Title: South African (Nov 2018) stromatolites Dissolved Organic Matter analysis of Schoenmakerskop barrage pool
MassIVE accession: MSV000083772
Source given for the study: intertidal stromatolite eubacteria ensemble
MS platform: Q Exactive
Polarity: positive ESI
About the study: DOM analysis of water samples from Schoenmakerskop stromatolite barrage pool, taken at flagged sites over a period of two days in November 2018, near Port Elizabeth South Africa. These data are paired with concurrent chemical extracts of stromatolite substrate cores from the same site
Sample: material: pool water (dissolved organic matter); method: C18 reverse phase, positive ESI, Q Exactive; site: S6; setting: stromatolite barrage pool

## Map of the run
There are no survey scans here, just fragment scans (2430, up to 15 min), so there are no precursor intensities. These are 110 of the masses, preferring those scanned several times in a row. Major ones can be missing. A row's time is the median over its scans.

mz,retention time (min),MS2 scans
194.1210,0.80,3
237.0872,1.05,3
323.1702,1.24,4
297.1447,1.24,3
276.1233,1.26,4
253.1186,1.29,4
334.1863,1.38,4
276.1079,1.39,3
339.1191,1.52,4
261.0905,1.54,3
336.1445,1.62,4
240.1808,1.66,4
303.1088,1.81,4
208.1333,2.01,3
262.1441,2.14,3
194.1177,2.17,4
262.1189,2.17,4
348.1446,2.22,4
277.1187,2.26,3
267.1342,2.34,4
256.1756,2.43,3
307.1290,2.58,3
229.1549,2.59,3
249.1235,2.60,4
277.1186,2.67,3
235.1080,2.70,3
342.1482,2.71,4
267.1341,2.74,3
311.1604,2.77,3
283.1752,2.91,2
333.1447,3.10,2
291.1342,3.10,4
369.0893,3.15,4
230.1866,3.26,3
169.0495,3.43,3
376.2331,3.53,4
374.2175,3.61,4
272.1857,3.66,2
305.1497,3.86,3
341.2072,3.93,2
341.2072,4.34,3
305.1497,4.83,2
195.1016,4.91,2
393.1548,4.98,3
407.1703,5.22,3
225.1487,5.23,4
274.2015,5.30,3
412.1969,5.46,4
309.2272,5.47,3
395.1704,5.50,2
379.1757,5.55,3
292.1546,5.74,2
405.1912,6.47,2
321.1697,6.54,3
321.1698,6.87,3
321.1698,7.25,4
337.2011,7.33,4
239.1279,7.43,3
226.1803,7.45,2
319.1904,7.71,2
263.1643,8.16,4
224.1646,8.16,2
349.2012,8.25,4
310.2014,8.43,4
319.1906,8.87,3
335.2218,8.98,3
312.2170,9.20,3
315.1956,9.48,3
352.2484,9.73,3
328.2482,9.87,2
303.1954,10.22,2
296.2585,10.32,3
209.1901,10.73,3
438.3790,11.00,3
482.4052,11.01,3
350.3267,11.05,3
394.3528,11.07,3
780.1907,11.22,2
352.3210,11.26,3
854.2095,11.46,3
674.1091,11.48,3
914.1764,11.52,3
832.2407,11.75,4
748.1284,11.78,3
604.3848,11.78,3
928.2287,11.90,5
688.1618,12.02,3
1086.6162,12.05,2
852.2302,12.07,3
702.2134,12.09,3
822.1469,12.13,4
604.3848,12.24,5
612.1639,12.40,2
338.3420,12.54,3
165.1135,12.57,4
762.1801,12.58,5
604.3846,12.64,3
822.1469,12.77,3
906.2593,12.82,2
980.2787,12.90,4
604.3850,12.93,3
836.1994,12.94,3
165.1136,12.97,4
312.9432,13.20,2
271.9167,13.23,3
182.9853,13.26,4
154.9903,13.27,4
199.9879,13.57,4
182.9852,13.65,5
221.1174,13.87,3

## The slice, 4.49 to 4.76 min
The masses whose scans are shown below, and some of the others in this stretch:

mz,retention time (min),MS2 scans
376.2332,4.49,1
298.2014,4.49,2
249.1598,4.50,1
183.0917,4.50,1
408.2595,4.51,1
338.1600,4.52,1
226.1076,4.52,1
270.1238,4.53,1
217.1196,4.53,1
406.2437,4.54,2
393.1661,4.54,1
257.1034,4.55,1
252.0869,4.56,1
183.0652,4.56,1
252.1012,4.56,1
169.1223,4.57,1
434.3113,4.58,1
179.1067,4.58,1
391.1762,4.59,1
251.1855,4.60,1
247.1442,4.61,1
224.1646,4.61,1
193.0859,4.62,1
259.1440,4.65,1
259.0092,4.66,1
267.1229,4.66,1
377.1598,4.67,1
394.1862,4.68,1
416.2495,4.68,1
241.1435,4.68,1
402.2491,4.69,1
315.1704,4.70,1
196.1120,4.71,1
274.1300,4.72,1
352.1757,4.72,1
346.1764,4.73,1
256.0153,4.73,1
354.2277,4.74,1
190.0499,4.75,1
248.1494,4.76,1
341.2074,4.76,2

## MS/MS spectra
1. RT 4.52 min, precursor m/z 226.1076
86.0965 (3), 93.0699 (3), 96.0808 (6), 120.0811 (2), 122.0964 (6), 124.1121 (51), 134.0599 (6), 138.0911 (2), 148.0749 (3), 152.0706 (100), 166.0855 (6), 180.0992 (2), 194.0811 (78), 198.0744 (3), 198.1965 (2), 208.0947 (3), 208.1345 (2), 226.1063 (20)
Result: Likely formula C11H15NO4 ([M+H]+, ion C11H16NO4+).
Peak formulas, by exact mass: 96.0808 C6H10N+; 122.0964 C8H12N+; 124.1121 C8H14N+; 134.0599 C8H8NO+ (loss of C3H8O3); 152.0706 C8H10NO2+ (loss of C3H6O2); 166.0855 C9H12NO2+ (loss of C2H4O2); 194.0811 C10H12NO3+ (loss of CH4O); 226.1063 precursor

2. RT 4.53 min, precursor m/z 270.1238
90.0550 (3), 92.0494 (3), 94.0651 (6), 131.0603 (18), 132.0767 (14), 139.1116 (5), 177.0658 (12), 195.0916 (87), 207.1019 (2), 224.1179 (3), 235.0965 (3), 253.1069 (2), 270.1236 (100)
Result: Tentatively 2-(dianilinomethylideneamino)acetic acid, O=C(O)CN=C(Nc1ccccc1)Nc1ccccc1 (C15H15N3O2, [M+H]+). Likely class: Benzene and substituted derivatives.
Peak formulas, by exact mass: 94.0651 C6H8N+; 131.0603 C8H7N2+; 132.0767 C4H10N3O2+; 177.0658 C9H9N2O2+ (loss of C6H7N); 195.0916 C13H11N2+ (loss of C2H5NO2); 270.1236 precursor
Candidates for C15H15N3O2 [M+H]+, with the chance of each: 2-(dianilinomethylideneamino)acetic acid, O=C(O)CN=C(Nc1ccccc1)Nc1ccccc1: 0.66; other: 0.34

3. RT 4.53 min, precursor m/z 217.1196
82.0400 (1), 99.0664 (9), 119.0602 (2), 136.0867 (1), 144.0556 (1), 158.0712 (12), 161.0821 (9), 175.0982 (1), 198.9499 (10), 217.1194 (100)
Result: Tentatively 4-N-methyl-2-N-phenyl-1,3,5-triazine-2,4,6-triamine, CNc1nc(N)nc(Nc2ccccc2)n1 (C10H12N6, [M+H]+).
Peak formulas, by exact mass: 82.0400 C3H4N3+; 119.0602 C7H7N2+ (loss of C3H6N4); 136.0867 C7H10N3+ (loss of C3H3N3); 144.0556 C8H6N3+ (loss of C2H7N3); 158.0712 C9H8N3+ (loss of CH5N3); 161.0821 C8H9N4+ (loss of C2H4N2); 175.0982 C9H11N4+ (loss of CH2N2); 217.1194 precursor
Candidates for C10H12N6 [M+H]+, with the chance of each: 4-N-methyl-2-N-phenyl-1,3,5-triazine-2,4,6-triamine, CNc1nc(N)nc(Nc2ccccc2)n1: 0.69; other: 0.31

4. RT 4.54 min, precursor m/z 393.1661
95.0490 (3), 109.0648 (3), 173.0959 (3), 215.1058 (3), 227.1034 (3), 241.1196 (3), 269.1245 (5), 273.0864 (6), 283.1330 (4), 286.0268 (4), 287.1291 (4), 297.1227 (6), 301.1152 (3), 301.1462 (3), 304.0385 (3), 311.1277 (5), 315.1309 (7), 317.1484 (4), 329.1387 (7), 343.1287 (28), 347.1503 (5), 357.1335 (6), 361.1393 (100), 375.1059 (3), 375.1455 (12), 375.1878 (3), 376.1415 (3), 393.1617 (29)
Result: Candidate ion formulas, none certain: C19H25N2O7+ 0.74. If right, neutral C19H24N2O7, [M+H]+. Assuming C19H25N2O7+: assigned product ions: 361.1393 C18H21N2O6+, 343.1287 C18H19N2O5+, 297.1227 C17H17N2O3+, 273.0864 C14H13N2O4+. Precursor loses CH4O to 361.1393.

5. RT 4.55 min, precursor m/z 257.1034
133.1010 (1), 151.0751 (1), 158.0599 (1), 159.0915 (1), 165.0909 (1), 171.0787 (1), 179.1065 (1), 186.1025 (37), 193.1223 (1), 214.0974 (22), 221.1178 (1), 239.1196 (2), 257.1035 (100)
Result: Likely Lumiflavin, Cc1cc2nc3c(O)nc(=O)nc-3n(C)c2cc1C (C13H12N4O2, [M+H]+). Likely class: Pteridines and derivatives.
Peak formulas, by exact mass: 186.1025 C11H12N3+ (loss of C2HNO2); 214.0974 C12H12N3O+ (loss of HNCO); 257.1035 precursor
Candidates for C13H12N4O2 [M+H]+, with the chance of each: Lumiflavin, Cc1cc2nc3c(O)nc(=O)nc-3n(C)c2cc1C: 0.80; other: 0.20

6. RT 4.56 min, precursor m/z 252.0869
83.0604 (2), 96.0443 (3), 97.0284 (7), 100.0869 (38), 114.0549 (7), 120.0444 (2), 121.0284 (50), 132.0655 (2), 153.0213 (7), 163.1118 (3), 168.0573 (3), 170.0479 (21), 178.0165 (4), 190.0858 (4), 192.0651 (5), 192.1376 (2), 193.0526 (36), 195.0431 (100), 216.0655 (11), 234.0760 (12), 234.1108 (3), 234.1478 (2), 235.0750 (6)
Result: Likely formula C12H13NO5 ([M+H]+, ion C12H14NO5+).

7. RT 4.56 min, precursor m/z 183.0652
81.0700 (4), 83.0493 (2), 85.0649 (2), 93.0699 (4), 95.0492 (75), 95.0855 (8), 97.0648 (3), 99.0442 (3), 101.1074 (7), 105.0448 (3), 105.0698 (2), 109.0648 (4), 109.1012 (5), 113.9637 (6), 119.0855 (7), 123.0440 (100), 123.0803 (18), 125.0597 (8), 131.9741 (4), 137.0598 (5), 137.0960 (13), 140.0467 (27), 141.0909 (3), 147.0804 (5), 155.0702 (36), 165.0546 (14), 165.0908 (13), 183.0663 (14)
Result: Likely formula C9H10O4 ([M+H]+, ion C9H11O4+).
Peak formulas, by exact mass: 95.0492 C6H7O+ (loss of C3H4O3); 95.0855 C7H11+ (loss of C2O4); 109.0648 C7H9O+ (loss of C2H2O3); 123.0440 C7H7O2+ (loss of C2H4O2); 125.0597 C7H9O2+ (loss of C2H2O2); 137.0598 C8H9O2+ (loss of CH2O2); 140.0467 C7H8O3+•; 155.0702 C8H11O3+ (loss of CO); 165.0546 C9H9O3+ (loss of H2O); 183.0663 precursor
Candidates for C9H10O4 [M+H]+, with the chance of each: Syringaldehyde, COc1cc(C=O)cc(OC)c1O: 0.28; 5-hydroxy-2,4-dimethoxybenzaldehyde, COc1cc(OC)c(C=O)cc1O: 0.03; 4-hydroxy-2,5-dimethoxybenzaldehyde, COc1cc(C=O)c(OC)cc1O: 0.03; other: 0.66

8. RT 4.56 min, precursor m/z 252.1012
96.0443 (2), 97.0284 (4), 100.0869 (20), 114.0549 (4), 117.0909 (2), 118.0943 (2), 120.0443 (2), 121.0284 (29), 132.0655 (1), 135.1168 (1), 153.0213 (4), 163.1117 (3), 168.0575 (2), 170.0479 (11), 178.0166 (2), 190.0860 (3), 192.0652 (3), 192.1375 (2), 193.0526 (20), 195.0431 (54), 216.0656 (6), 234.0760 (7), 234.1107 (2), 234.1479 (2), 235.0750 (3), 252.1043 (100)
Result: Candidate ion formulas, none certain: C8H18N3O4S+ 0.88. If right, neutral C8H17N3O4S, [M+H]+. Assuming C8H18N3O4S+: assigned ions: 235.0750 C8H15N2O4S+, 195.0431 C5H11N2O4S+, 193.0526 C7H13O4S+, 178.0166 C5H8NO4S+, 170.0479 C4H12NO4S+, 153.0213 C4H9O4S+, 121.0284 C7H5O2+, 114.0549 C5H8NO2+, 100.0869 C4H10N3+, 97.0284 C5H5O2+.

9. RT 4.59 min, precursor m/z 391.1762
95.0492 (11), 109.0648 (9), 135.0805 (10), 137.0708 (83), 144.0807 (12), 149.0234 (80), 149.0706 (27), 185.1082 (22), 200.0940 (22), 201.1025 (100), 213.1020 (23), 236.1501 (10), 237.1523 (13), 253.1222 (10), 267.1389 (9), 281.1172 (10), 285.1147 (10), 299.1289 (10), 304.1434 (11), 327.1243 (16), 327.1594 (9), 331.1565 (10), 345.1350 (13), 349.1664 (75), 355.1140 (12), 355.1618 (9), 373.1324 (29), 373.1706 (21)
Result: Candidate ion formulas, none certain: C22H23N4O3+ 0.13. Precursor loses C2H2O to 349.1664, C2H6O to 345.1350. Small ions: 149.0706 C8H9N2O+, 144.0807 C10H10N+, 137.0708 C7H9N2O+, 135.0805 C9H11O+, 109.0648 C7H9O+, 95.0492 C6H7O+.

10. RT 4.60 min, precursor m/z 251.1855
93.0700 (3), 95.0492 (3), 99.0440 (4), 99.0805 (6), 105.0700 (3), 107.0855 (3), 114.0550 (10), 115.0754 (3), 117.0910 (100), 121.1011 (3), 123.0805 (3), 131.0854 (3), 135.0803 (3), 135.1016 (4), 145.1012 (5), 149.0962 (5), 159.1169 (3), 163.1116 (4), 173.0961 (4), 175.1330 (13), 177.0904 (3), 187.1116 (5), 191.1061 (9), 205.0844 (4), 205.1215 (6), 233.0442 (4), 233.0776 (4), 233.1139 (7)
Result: Candidate ion formulas, none certain: C12H27O5+ 0.85. If right, neutral C12H26O5, [M+H]+. Assuming C12H27O5+: assigned product ions: 175.1330 C9H19O3+, 149.0962 C10H13O+, 135.1016 C6H15O3+, 117.0910 C6H13O2+, 99.0805 C6H11O+, 99.0440 C5H7O2+.

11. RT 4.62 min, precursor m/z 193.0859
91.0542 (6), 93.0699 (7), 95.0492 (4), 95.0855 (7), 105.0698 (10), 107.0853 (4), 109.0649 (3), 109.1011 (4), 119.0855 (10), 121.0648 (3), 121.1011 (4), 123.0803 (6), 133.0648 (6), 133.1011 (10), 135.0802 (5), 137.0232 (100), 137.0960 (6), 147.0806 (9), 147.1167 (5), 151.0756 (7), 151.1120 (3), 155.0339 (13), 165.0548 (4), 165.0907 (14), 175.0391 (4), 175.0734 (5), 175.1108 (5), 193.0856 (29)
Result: The ion is C11H13O3+.
Peak formulas, by exact mass: 91.0542 C7H7+; 93.0699 C7H9+; 95.0492 C6H7O+ (loss of C5H6O2); 95.0855 C7H11+ (loss of C4H2O3); 105.0698 C8H9+ (loss of C3H4O3); 119.0855 C9H11+ (loss of C2H2O3); 133.0648 C9H9O+ (loss of C2H4O2); 135.0802 C9H11O+ (loss of C2H2O2); 137.0232 C7H5O3+ (loss of C4H8); 137.0960 C9H13O+ (loss of C2O2); 147.0806 C10H11O+ (loss of CH2O2); 151.0756 C9H11O2+ (loss of C2H2O); 165.0907 C10H13O2+ (loss of CO); 193.0856 precursor

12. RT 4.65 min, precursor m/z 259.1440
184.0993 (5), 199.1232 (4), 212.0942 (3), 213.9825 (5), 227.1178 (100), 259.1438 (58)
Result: Likely formula C15H18N2O2 ([M+H]+, ion C15H19N2O2+).
Peak formulas, by exact mass: 199.1232 C13H15N2+ (loss of C2H4O2); 227.1178 C14H15N2O+ (loss of CH4O); 259.1438 precursor

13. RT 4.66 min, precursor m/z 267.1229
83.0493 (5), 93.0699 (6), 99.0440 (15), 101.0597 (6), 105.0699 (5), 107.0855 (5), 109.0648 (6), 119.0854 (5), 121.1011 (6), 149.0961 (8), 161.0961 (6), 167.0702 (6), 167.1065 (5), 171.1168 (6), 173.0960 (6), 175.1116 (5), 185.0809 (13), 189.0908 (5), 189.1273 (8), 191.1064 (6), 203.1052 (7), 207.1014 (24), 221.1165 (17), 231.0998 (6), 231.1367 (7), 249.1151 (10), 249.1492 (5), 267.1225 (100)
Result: The ion is C14H19O5+.
Peak formulas, by exact mass: 83.0493 C5H7O+; 93.0699 C7H9+; 99.0440 C5H7O2+; 101.0597 C5H9O2+; 105.0699 C8H9+; 107.0855 C8H11+; 109.0648 C7H9O+; 119.0854 C9H11+; 149.0961 C10H13O+; 161.0961 C11H13O+; 167.0702 C9H11O3+; 167.1065 C10H15O2+; 171.1168 C13H15+ (loss of CH4O5); 173.0960 C12H13O+ (loss of C2H6O4); 175.1116 C12H15O+ (loss of C2H4O4); 185.0809 C9H13O4+ (loss of C5H6O); 189.0908 C12H13O2+ (loss of C2H6O3); 189.1273 C13H17O+ (loss of CH2O4); 191.1064 C12H15O2+ (loss of C2H4O3); 207.1014 C12H15O3+ (loss of C2H4O2); 221.1165 C13H17O3+ (loss of CH2O2); 267.1225 precursor

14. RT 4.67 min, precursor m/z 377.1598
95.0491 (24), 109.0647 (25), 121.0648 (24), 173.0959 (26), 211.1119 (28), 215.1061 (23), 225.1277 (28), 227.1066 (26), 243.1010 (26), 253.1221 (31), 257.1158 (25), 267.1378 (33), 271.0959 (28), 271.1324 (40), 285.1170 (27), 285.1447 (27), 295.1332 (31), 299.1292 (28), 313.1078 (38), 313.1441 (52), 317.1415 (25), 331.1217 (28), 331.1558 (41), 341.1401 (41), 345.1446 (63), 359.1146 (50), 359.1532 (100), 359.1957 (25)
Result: Precursor loses CH2O2 + H2O to 313.1441, C6H10O5 to 215.1061. Small ions: 121.0648 C8H9O+, 109.0647 C7H9O+, 95.0491 C6H7O+.

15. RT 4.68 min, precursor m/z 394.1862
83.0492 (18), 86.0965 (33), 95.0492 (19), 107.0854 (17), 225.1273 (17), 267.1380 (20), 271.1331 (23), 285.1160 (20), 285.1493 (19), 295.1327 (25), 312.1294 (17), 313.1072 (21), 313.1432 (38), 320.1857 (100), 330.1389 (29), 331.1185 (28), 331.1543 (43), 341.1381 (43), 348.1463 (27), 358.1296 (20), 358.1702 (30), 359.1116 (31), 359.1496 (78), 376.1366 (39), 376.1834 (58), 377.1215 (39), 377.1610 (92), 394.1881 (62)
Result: The ion is C20H28NO7+.
Peak formulas, by exact mass: 83.0492 C5H7O+; 95.0492 C6H7O+; 107.0854 C8H11+; 225.1273 C16H17O+; 267.1380 C18H19O2+; 271.1331 C17H19O3+; 285.1493 C18H21O3+; 295.1327 C19H19O3+; 313.1072 C18H17O5+; 313.1432 C19H21O4+; 320.1857 C18H26NO4+ (loss of C2H2O3); 331.1543 C19H23O5+ (loss of CH5NO2); 341.1381 C20H21O5+ (loss of 2 H2O + NH3); 359.1496 C20H23O6+ (loss of H2O + NH3); 394.1881 precursor

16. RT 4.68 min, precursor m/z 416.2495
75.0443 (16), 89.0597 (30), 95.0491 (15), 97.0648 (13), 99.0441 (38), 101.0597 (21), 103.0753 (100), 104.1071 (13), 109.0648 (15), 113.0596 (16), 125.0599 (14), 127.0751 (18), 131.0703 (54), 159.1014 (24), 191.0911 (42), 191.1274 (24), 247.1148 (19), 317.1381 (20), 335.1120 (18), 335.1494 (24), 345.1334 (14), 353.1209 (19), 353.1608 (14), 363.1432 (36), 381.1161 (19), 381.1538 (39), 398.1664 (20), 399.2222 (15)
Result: Likely formula C17H34O10 ([M+NH4]+, ion C17H38NO10+).
Peak formulas, by exact mass: 75.0443 C3H7O2+; 89.0597 C4H9O2+; 95.0491 C6H7O+; 97.0648 C6H9O+; 99.0441 C5H7O2+; 101.0597 C5H9O2+; 103.0753 C5H11O2+; 109.0648 C7H9O+; 113.0596 C6H9O2+; 125.0599 C7H9O2+; 127.0751 C7H11O2+; 131.0703 C6H11O3+; 159.1014 C8H15O3+; 191.0911 C8H15O5+; 191.1274 C9H19O4+; 399.2222 C17H35O10+ (loss of NH3)

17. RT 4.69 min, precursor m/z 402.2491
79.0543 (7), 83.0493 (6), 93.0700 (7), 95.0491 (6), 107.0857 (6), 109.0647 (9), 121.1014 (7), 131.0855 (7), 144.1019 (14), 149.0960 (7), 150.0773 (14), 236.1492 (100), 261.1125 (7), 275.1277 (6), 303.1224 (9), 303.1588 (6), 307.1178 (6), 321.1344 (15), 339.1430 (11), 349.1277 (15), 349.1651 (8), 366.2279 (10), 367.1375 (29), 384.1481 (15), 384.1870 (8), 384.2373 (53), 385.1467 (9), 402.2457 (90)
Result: Candidate ion formulas, none certain: C20H36NO7+ 0.80. If right, neutral C20H35NO7, [M+H]+. Assuming C20H36NO7+: assigned product ions: 384.2373 C20H34NO6+, 366.2279 C20H32NO5+, 303.1588 C18H23O4+, 236.1492 C10H22NO5+, 149.0960 C10H13O+, 144.1019 C7H14NO2+, 131.0855 C10H11+, 109.0647 C7H9O+, 107.0857 C8H11+, 95.0491 C6H7O+, 93.0700 C7H9+, 83.0493 C5H7O+, 79.0543 C6H7+. Precursor loses H2O to 384.2373, 2 H2O to 366.2279.

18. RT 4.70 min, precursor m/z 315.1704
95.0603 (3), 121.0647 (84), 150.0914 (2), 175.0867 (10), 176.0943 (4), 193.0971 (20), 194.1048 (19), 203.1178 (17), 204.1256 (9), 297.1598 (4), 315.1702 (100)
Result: Likely formula C18H22N2O3 ([M+H]+, ion C18H23N2O3+).
Peak formulas, by exact mass: 121.0647 C8H9O+; 175.0867 C10H11N2O+; 193.0971 C10H13N2O2+; 194.1048 C10H14N2O2+•; 203.1178 C12H15N2O+; 204.1256 C12H16N2O+•; 297.1598 C18H21N2O2+ (loss of H2O); 315.1702 precursor

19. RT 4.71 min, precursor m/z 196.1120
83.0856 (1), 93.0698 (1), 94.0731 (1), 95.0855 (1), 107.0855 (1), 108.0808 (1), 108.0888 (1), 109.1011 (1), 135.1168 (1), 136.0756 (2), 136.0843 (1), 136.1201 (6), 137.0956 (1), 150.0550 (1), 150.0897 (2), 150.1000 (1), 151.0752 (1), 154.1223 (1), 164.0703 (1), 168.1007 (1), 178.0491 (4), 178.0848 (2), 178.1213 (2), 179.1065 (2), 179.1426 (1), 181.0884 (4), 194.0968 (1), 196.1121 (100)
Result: Tentative composition C14H14N+. This scan alone may not settle the call.

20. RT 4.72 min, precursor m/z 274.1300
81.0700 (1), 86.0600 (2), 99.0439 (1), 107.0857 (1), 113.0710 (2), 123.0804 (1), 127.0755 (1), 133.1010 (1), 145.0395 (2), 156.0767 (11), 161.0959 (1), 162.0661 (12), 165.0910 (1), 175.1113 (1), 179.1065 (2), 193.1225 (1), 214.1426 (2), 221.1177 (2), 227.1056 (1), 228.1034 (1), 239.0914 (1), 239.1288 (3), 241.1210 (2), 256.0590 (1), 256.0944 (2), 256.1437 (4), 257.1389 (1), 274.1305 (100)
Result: Likely 6-anilino-4-morpholin-4-yl-1H-1,3,5-triazin-2-one, O=c1nc(N2CCOCC2)nc(Nc2ccccc2)[nH]1 (C13H15N5O2, [M+H]+).
Peak formulas, by exact mass: 81.0700 C6H9+; 86.0600 C4H8NO+ from *N1CCOCC1; 99.0439 C5H7O2+; 107.0857 C8H11+; 113.0710 C5H9N2O+; 127.0755 C7H11O2+; 133.1010 C10H13+; 145.0395 C8H5N2O+; 156.0767 C6H10N3O2+; 162.0661 C8H8N3O+; 165.0910 C10H13O2+; 274.1305 precursor
Candidates for C13H15N5O2 [M+H]+, with the chance of each: 6-anilino-4-morpholin-4-yl-1H-1,3,5-triazin-2-one, O=c1nc(N2CCOCC2)nc(Nc2ccccc2)[nH]1: 0.70; other: 0.30

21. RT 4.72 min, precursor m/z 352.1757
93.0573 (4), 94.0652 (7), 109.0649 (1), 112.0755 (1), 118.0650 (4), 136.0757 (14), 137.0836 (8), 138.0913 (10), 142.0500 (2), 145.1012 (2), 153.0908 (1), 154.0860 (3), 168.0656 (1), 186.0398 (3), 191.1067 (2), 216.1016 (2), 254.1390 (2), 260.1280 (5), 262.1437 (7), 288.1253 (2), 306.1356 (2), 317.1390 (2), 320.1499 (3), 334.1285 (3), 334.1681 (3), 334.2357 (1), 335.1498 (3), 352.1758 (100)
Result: The ion is C18H26NO6+.
Peak formulas, by exact mass: 93.0573 C6H7N+•; 94.0652 C6H8N+; 109.0649 C7H9O+; 112.0755 C6H10NO+; 118.0650 C8H8N+; 136.0757 C8H10NO+; 137.0836 C8H11NO+•; 138.0913 C8H12NO+; 142.0500 C6H8NO3+; 145.1012 C11H13+; 153.0908 C9H13O2+; 154.0860 C8H12NO2+; 168.0656 C8H10NO3+; 186.0398 C7H8NO5+; 191.1067 C12H15O2+; 216.1016 C13H14NO2+; 254.1390 C13H20NO4+ (loss of C5H6O2); 260.1280 C15H18NO3+ (loss of C3H8O3); 262.1437 C15H20NO3+ (loss of C3H6O3); 317.1390 C18H21O5+ (loss of H2O + NH3); 320.1499 C17H22NO5+ (loss of CH4O); 352.1758 precursor

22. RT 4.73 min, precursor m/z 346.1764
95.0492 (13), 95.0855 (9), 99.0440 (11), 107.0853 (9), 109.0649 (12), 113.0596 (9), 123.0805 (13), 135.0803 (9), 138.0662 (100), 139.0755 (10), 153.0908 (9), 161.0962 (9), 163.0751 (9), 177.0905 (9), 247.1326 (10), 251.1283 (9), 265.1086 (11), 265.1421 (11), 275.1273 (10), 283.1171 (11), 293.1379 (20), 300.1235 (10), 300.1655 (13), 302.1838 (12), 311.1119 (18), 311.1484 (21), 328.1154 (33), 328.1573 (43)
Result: Small ions: 139.0755 C8H11O2+, 138.0662 C6H8N3O+, 135.0803 C9H11O+, 113.0596 C6H9O2+, 109.0649 C7H9O+, 107.0853 C8H11+, 99.0440 C5H7O2+, 95.0855 C7H11+, 95.0492 C6H7O+.

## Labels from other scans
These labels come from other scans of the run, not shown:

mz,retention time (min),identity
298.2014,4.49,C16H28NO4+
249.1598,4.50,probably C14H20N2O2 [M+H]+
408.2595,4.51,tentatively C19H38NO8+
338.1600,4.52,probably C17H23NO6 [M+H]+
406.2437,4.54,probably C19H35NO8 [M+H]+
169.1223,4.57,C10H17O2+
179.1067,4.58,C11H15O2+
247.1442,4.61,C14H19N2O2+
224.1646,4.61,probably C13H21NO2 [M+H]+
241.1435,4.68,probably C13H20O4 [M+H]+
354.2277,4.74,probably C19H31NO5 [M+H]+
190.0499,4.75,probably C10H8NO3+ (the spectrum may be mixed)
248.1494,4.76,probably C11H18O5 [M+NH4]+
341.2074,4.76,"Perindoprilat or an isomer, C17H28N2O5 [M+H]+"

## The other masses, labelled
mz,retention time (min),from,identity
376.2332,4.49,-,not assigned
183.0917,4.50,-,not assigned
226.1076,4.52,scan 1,probably C11H15NO4 [M+H]+
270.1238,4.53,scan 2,"tentatively 2-(dianilinomethylideneamino)acetic acid, C15H15N3O2 [M+H]+"
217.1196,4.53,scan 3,"tentatively 4-N-methyl-2-N-phenyl-1,3,5-triazine-2,4,6-triamine, C10H12N6 [M+H]+"
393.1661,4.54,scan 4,not assigned
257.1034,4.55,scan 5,"likely Lumiflavin, C13H12N4O2 [M+H]+"
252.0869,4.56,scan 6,probably C12H13NO5 [M+H]+
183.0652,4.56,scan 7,probably C9H10O4 [M+H]+
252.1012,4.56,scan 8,not assigned
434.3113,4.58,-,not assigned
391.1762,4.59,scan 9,not assigned
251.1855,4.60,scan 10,not assigned
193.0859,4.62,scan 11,C11H13O3+
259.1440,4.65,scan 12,probably C15H18N2O2 [M+H]+
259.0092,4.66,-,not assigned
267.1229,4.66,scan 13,C14H19O5+
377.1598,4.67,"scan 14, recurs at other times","not assigned (perhaps background, or a peak's tail)"
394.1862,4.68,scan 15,C20H28NO7+
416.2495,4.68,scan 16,probably C17H34O10 [M+NH4]+
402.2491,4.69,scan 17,not assigned
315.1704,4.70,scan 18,probably C18H22N2O3 [M+H]+
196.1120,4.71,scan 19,tentatively C14H14N+
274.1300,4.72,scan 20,"likely 6-anilino-4-morpholin-4-yl-1H-1,3,5-triazin-2-one, C13H15N5O2 [M+H]+"
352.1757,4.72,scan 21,C18H26NO6+
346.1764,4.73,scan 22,not assigned
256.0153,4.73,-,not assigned